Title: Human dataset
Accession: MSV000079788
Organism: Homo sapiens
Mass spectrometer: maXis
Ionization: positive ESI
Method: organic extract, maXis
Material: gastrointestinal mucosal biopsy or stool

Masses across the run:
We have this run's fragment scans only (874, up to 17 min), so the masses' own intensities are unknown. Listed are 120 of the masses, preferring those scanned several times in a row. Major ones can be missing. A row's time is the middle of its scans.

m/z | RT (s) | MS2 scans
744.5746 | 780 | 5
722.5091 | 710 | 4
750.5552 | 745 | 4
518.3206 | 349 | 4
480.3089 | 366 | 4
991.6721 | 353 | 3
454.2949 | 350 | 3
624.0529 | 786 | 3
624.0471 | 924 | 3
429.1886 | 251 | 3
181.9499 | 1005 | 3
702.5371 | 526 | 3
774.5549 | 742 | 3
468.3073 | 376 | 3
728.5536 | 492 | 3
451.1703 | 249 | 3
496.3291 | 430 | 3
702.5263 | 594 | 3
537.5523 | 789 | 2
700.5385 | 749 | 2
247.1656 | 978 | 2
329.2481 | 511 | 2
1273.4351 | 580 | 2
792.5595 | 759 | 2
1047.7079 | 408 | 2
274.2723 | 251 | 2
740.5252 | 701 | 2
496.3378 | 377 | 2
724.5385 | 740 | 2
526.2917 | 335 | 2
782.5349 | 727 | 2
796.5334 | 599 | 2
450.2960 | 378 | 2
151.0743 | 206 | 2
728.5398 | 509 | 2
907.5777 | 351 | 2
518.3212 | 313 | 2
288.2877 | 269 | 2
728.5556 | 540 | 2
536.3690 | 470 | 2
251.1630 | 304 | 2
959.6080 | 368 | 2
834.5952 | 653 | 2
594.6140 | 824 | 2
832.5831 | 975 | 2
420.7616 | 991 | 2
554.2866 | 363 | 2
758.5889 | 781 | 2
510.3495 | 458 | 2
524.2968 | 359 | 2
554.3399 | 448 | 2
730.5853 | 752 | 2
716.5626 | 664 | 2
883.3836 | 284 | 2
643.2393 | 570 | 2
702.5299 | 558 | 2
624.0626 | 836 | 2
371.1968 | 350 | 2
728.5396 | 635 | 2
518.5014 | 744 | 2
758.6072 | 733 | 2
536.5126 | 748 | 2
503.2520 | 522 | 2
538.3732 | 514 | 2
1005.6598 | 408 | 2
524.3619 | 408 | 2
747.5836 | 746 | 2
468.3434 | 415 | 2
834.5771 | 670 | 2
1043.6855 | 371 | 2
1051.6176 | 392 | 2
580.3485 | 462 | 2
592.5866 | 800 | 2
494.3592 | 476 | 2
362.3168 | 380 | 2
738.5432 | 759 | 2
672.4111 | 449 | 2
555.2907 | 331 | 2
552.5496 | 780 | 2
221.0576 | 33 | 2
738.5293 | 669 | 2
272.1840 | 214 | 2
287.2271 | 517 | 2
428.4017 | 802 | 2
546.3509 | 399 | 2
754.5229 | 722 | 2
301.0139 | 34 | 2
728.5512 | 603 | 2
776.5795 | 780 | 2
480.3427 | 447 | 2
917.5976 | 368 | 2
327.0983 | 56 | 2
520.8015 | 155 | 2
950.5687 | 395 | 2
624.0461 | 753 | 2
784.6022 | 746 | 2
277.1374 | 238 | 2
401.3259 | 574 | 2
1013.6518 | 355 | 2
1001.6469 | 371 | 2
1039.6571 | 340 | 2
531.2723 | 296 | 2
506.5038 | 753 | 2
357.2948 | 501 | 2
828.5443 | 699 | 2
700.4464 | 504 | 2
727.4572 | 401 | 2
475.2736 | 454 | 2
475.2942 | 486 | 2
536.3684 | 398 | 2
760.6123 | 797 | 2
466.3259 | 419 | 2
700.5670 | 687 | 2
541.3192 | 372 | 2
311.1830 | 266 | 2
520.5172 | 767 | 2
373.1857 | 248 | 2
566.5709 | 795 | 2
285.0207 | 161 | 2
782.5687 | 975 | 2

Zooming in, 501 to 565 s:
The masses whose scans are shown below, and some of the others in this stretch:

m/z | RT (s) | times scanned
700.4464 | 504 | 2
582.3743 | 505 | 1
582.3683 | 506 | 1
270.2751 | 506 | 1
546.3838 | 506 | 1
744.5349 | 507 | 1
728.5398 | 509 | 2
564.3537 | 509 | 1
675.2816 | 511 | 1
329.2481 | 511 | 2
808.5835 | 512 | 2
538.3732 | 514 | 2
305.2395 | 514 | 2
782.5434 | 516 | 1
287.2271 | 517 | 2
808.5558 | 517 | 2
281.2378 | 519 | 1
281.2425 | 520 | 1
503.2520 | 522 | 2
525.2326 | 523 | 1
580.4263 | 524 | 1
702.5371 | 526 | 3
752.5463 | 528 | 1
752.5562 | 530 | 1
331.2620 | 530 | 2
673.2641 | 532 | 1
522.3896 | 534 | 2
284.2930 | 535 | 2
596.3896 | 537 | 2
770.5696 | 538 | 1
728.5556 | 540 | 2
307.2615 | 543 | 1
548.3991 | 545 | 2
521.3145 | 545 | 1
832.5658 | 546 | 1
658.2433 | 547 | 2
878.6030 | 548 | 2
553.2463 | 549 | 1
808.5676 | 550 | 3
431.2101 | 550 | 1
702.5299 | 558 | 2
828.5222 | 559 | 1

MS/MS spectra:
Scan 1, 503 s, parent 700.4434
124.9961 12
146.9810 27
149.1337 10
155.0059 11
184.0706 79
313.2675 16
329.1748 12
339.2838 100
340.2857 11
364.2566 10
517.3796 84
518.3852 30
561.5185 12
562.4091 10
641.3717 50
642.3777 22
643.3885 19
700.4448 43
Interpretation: Losses from the precursor: C3H9N to 641.3717. No confident formula. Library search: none.

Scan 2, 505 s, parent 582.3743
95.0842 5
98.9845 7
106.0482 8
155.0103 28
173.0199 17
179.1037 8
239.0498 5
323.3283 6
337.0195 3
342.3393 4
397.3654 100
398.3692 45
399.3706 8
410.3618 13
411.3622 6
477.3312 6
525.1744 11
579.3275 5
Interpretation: A weak lead: LPS 22:0, C28H56NO9P, [M+H]+.
Assigned peaks: 477.3312 C25H50O6P+ (loss of C3H7NO3); 410.3618 C25H48NO3+ (loss of C3H9O6P); 397.3654 C25H49O3+ (loss of C3H8NO6P); 323.3283 C22H43O+; 173.0199 C3H10O6P+; 155.0103 C3H8O5P+; 106.0482 C3H8NO3+; 98.9845 H4O4P+; 95.0842 C7H11+

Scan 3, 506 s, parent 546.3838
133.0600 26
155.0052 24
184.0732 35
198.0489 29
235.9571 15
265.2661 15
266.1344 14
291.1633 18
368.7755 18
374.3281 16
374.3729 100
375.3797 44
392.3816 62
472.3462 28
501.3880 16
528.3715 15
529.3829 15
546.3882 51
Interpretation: Losses from the precursor: H2O to 528.3715. No confident formula. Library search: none.

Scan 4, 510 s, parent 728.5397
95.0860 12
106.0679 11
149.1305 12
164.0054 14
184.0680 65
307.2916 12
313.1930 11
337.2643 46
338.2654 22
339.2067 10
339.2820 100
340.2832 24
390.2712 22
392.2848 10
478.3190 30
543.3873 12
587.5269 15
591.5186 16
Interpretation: Low-mass fragments fit 95.0860 C7H11+. No confident formula. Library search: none.

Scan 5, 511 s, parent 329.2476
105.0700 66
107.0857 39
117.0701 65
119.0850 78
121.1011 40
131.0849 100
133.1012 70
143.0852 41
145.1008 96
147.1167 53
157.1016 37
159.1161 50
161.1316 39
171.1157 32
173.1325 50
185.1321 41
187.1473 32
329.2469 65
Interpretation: [M+H]+ of C22H32O2. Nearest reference: FA 22:6; the fit is partial. The chain is known only by its carbons and double bonds.
Assigned peaks: 329.2469 C22H33O2+ (precursor); 187.1473 C14H19+ (loss of C8H14O2); 185.1321 C14H17+ (loss of C8H16O2); 173.1325 C13H17+ (loss of C9H16O2); 171.1157 C13H15+ (loss of C9H18O2); 161.1316 C12H17+ (loss of C10H16O2); 159.1161 C12H15+ (loss of C10H18O2); 157.1016 C12H13+ (loss of C10H20O2); 147.1167 C11H15+ (loss of C11H18O2); 145.1008 C11H13+ (loss of C11H20O2); 143.0852 C11H11+ (loss of C11H22O2); 133.1012 C10H13+ (loss of C12H20O2); 131.0849 C10H11+ (loss of C12H22O2); 121.1011 C9H13+; 119.0850 C9H11+; 117.0701 C9H9+; 107.0857 C8H11+; 105.0700 C8H9+

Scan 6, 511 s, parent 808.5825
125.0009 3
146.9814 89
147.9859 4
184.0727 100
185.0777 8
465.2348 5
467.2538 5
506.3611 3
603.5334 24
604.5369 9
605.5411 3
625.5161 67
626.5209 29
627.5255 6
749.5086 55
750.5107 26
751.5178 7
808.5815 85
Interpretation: Best ion formula, uncertain: C44H84NNaO8P+. A better scan would help confirm this.
Assigned peaks: 808.5815 C44H84NNaO8P+ (precursor); 751.5178 C41H77NaO8P+ (loss of C3H7N); 749.5086 C41H75NaO8P+ (loss of C3H9N); 467.2538 C23H41NaO6P+; 465.2348 C23H39NaO6P+; 146.9814 C2H5NaO4P+

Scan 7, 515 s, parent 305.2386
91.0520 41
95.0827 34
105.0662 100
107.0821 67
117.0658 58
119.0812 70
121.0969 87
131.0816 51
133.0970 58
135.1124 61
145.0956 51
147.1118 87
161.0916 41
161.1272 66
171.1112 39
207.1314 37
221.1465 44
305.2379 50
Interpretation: No confident formula. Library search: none.

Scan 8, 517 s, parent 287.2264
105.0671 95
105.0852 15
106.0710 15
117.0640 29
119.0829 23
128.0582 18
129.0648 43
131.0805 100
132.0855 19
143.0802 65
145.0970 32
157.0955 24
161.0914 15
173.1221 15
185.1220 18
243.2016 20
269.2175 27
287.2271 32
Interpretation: No confident formula. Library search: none.

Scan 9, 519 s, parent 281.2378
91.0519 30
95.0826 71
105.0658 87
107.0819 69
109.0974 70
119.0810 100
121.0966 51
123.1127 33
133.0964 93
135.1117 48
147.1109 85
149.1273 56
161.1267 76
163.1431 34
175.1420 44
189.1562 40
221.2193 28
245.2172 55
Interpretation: Losses from the precursor: 2 H2O to 245.2172. No confident formula. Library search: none.

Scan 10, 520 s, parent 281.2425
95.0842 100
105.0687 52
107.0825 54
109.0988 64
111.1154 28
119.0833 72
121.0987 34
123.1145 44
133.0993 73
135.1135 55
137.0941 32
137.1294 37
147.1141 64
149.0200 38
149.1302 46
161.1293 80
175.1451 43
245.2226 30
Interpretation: Losses from the precursor: 2 H2O to 245.2226. No confident formula. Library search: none.

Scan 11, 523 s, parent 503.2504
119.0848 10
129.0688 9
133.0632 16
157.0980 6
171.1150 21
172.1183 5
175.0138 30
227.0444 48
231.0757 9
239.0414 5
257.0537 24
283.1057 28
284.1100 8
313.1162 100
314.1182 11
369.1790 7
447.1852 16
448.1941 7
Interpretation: Best ion formula, uncertain: C28H40O6P+.
Assigned peaks: 369.1790 C19H30O5P+ (loss of C9H10O); 313.1162 C15H22O5P+ (loss of C13H18O); 231.0757 C10H16O4P+; 227.0444 C10H12O4P+; 175.0138 C6H8O4P+; 171.1150 C13H15+; 133.0632 C9H9O+; 129.0688 C10H9+; 119.0848 C9H11+

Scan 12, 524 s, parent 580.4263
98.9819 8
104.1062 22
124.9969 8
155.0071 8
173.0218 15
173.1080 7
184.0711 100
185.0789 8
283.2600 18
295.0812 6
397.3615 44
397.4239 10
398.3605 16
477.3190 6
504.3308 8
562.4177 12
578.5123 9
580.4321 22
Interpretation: Losses from the precursor: H2O to 562.4177. Low-mass fragments fit 104.1062 C5H14NO+. Commonly read as 104.1062 (choline), though other structures fit. No confident formula. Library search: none.

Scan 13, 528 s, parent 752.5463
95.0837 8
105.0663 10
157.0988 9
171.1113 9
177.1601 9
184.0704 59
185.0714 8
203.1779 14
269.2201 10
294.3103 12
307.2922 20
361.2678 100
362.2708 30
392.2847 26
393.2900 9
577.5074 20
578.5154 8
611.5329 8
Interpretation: No confident formula. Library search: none.

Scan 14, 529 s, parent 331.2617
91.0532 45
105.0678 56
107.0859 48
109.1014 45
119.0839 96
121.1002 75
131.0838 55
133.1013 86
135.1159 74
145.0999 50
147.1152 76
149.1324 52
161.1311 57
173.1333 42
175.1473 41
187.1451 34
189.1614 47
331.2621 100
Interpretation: Composition C22H35O2+; not identified further.
Assigned peaks: 331.2621 C22H35O2+ (precursor); 189.1614 C14H21+ (loss of C8H14O2); 175.1473 C13H19+ (loss of C9H16O2); 161.1311 C12H17+ (loss of C10H18O2); 149.1324 C11H17+ (loss of C11H18O2); 147.1152 C11H15+ (loss of C11H20O2); 145.0999 C11H13+ (loss of C11H22O2); 135.1159 C10H15+ (loss of C12H20O2); 133.1013 C10H13+ (loss of C12H22O2); 131.0838 C10H11+; 121.1002 C9H13+; 119.0839 C9H11+; 109.1014 C8H13+; 107.0859 C8H11+; 91.0532 C7H7+

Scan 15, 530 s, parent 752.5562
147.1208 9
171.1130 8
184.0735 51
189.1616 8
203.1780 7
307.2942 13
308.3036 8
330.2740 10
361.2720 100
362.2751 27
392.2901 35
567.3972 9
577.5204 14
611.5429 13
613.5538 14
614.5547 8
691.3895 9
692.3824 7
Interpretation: Composition C43H79NO7P+; not identified further. Likely class: Glycerophospholipids.
Assigned peaks: 613.5538 C41H73O3+ (loss of C2H6NO4P); 361.2720 C23H37O3+; 203.1780 C15H23+; 189.1616 C14H21+

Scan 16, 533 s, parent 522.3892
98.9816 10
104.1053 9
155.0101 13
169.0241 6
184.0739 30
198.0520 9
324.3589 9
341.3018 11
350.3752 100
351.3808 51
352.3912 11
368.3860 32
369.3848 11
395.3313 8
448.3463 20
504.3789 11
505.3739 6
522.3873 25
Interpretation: Likely the lipid LPE O-22:1 (C27H56NO6P, [M+H]+).
Assigned peaks: 522.3873 C27H57NO6P+ (precursor); 504.3789 C27H55NO5P+ (loss of H2O); 368.3860 C24H50NO+ (loss of C3H7O5P); 352.3912 C24H50N+ (loss of C3H7O6P); 350.3752 C24H48N+ (loss of C3H9O6P); 341.3018 C21H41O3+ (loss of C6H16NO3P); 324.3589 C22H46N+ (loss of C5H11O6P); 198.0520 C5H13NO5P+; 169.0241 C4H10O5P+; 155.0101 C3H8O5P+; 104.1053 C5H14NO+

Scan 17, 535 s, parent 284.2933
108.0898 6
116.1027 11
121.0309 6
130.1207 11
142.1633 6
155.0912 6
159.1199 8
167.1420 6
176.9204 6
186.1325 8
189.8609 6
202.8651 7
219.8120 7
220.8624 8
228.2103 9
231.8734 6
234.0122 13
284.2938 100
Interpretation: Best ion formula, uncertain: C18H38NO+.

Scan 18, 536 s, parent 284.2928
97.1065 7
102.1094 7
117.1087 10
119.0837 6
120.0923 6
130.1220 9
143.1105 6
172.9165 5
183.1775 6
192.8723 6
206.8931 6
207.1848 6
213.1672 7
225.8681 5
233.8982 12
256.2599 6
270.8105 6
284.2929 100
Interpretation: Best ion formula, uncertain: C18H38NO+. A better scan would help confirm this.

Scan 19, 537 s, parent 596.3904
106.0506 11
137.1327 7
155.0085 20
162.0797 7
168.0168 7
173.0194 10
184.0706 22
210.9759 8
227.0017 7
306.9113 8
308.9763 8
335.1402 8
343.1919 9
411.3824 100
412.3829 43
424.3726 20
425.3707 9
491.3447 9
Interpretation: Likely the lipid LPS 23:0 (C29H58NO9P, [M+H]+).
Assigned peaks: 491.3447 C26H52O6P+ (loss of C3H7NO3); 411.3824 C26H51O3+ (loss of C3H8NO6P); 173.0194 C3H10O6P+; 155.0085 C3H8O5P+; 137.1327 C10H17+; 106.0506 C3H8NO3+

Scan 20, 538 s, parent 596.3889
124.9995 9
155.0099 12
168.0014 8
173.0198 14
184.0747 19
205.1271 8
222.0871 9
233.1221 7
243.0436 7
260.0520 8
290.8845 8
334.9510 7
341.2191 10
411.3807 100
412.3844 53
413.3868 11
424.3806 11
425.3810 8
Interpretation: A weak lead: PS O-23:0, C29H58NO9P, [M+H]+.
Assigned peaks: 411.3807 C26H51O3+ (loss of C3H8NO6P); 341.2191 C18H31NO5+•; 260.0520 C6H15NO8P+; 222.0871 C8H17NO4P+; 173.0198 C3H10O6P+; 155.0099 C3H8O5P+; 124.9995 C2H6O4P+

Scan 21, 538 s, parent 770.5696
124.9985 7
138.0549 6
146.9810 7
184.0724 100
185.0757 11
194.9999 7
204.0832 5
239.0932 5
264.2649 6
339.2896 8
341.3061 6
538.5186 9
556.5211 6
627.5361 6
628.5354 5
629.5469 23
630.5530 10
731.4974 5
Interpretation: Composition C43H81NO8P+; not identified further. Likely class: Glycerophospholipids.
Assigned peaks: 629.5469 C41H73O4+ (loss of C2H8NO4P); 628.5354 C37H75NO4P+ (loss of C6H6O4); 627.5361 C41H71O4+; 538.5186 C34H68NO3+; 339.2896 C21H39O3+; 138.0549 C7H8NO2+; 124.9985 C2H6O4P+

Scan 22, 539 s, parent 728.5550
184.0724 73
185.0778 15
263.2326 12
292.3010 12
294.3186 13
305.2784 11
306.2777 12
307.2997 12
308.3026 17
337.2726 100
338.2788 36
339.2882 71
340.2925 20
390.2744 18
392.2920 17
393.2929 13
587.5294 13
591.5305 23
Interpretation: Composition C41H79NO7P+; not identified further. Likely class: Glycerophospholipids.
Assigned peaks: 591.5305 C38H71O4+ (loss of C3H8NO3P); 339.2882 C21H39O3+; 337.2726 C21H37O3+; 307.2997 C21H39O+; 306.2777 C20H36NO+

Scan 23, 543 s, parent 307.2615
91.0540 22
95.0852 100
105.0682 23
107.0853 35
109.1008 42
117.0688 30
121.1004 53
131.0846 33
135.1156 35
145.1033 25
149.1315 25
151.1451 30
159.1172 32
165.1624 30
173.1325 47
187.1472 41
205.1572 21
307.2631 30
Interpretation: A weak lead: FA 20:3, C20H34O2, [M+H]+.
Assigned peaks: 307.2631 C20H35O2+ (precursor); 205.1572 C14H21O+ (loss of C6H14O); 165.1624 C12H21+ (loss of C8H14O2); 159.1172 C12H15+; 149.1315 C11H17+ (loss of C9H18O2); 135.1156 C10H15+ (loss of C10H20O2); 131.0846 C10H11+; 121.1004 C9H13+ (loss of C11H22O2); 117.0688 C9H9+; 109.1008 C8H13+ (loss of C12H22O2); 107.0853 C8H11+; 105.0682 C8H9+; 95.0852 C7H11+; 91.0540 C7H7+

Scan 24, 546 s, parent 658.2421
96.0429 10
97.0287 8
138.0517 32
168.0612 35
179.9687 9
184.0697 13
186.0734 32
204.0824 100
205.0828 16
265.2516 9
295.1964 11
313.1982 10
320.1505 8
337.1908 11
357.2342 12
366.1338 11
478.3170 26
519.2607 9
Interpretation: Low-mass fragments fit 97.0287 C5H5O2+. No confident formula. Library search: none.

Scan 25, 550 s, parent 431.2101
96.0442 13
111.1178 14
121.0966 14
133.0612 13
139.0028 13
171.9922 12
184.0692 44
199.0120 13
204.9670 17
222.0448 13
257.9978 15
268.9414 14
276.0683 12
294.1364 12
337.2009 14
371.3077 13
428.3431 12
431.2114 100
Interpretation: No confident formula. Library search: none.

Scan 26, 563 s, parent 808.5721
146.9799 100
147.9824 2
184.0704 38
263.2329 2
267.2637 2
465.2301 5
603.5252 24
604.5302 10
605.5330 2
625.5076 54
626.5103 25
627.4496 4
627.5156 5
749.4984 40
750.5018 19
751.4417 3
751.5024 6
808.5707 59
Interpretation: Best ion formula, uncertain: C42H83NO11P+. A better scan would help confirm this.
Assigned peaks: 808.5707 C42H83NO11P+ (precursor); 749.4984 C39H74O11P+ (loss of C3H9N); 146.9799 C3HNO6+•
Chance of each structure for C42H82NO11P [M+H]+: CCCCCCCCCCCCCCCC(=O)OCC(COP(=O)([O-])OCC[N+](C)(C)C)OC(=O)CCCCCCCC1OOC(CCCCCCCC)O1 24%; none of these 76%

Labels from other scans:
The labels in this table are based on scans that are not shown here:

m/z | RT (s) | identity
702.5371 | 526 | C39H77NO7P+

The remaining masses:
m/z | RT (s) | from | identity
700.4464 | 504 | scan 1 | unknown
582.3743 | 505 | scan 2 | tentatively LPS 22:0, C28H56NO9P [M+H]+
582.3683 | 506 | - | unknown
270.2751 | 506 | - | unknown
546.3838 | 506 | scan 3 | unknown
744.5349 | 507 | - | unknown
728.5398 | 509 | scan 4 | unknown
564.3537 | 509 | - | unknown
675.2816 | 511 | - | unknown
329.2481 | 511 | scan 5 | tentatively FA 22:6 or an isomer, C22H32O2 [M+H]+
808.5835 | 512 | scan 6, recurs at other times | tentatively C44H84NNaO8P+ (perhaps background, or a peak's tail)
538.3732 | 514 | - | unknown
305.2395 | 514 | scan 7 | unknown
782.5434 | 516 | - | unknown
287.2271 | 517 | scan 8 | unknown
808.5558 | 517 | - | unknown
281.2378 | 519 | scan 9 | unknown
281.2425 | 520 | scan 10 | unknown
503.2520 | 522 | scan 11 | tentatively C28H40O6P+
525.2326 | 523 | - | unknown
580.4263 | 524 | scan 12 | unknown
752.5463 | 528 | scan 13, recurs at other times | unknown (perhaps background, or a peak's tail)
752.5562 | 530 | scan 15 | C43H79NO7P+
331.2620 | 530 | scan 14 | C22H35O2+
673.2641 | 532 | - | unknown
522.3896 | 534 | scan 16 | likely LPE O-22:1, C27H56NO6P [M+H]+
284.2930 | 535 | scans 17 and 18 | tentatively C18H38NO+
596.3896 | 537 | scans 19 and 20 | likely LPS 23:0, C29H58NO9P [M+H]+
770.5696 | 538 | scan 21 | C43H81NO8P+
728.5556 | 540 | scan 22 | C41H79NO7P+
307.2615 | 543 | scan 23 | tentatively FA 20:3, C20H34O2 [M+H]+
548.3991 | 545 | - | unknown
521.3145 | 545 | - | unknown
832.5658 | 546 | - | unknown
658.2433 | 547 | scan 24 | unknown
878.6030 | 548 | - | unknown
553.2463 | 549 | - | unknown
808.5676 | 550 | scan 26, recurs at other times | tentatively C42H83NO11P+ (perhaps background, or a peak's tail)
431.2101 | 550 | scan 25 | unknown
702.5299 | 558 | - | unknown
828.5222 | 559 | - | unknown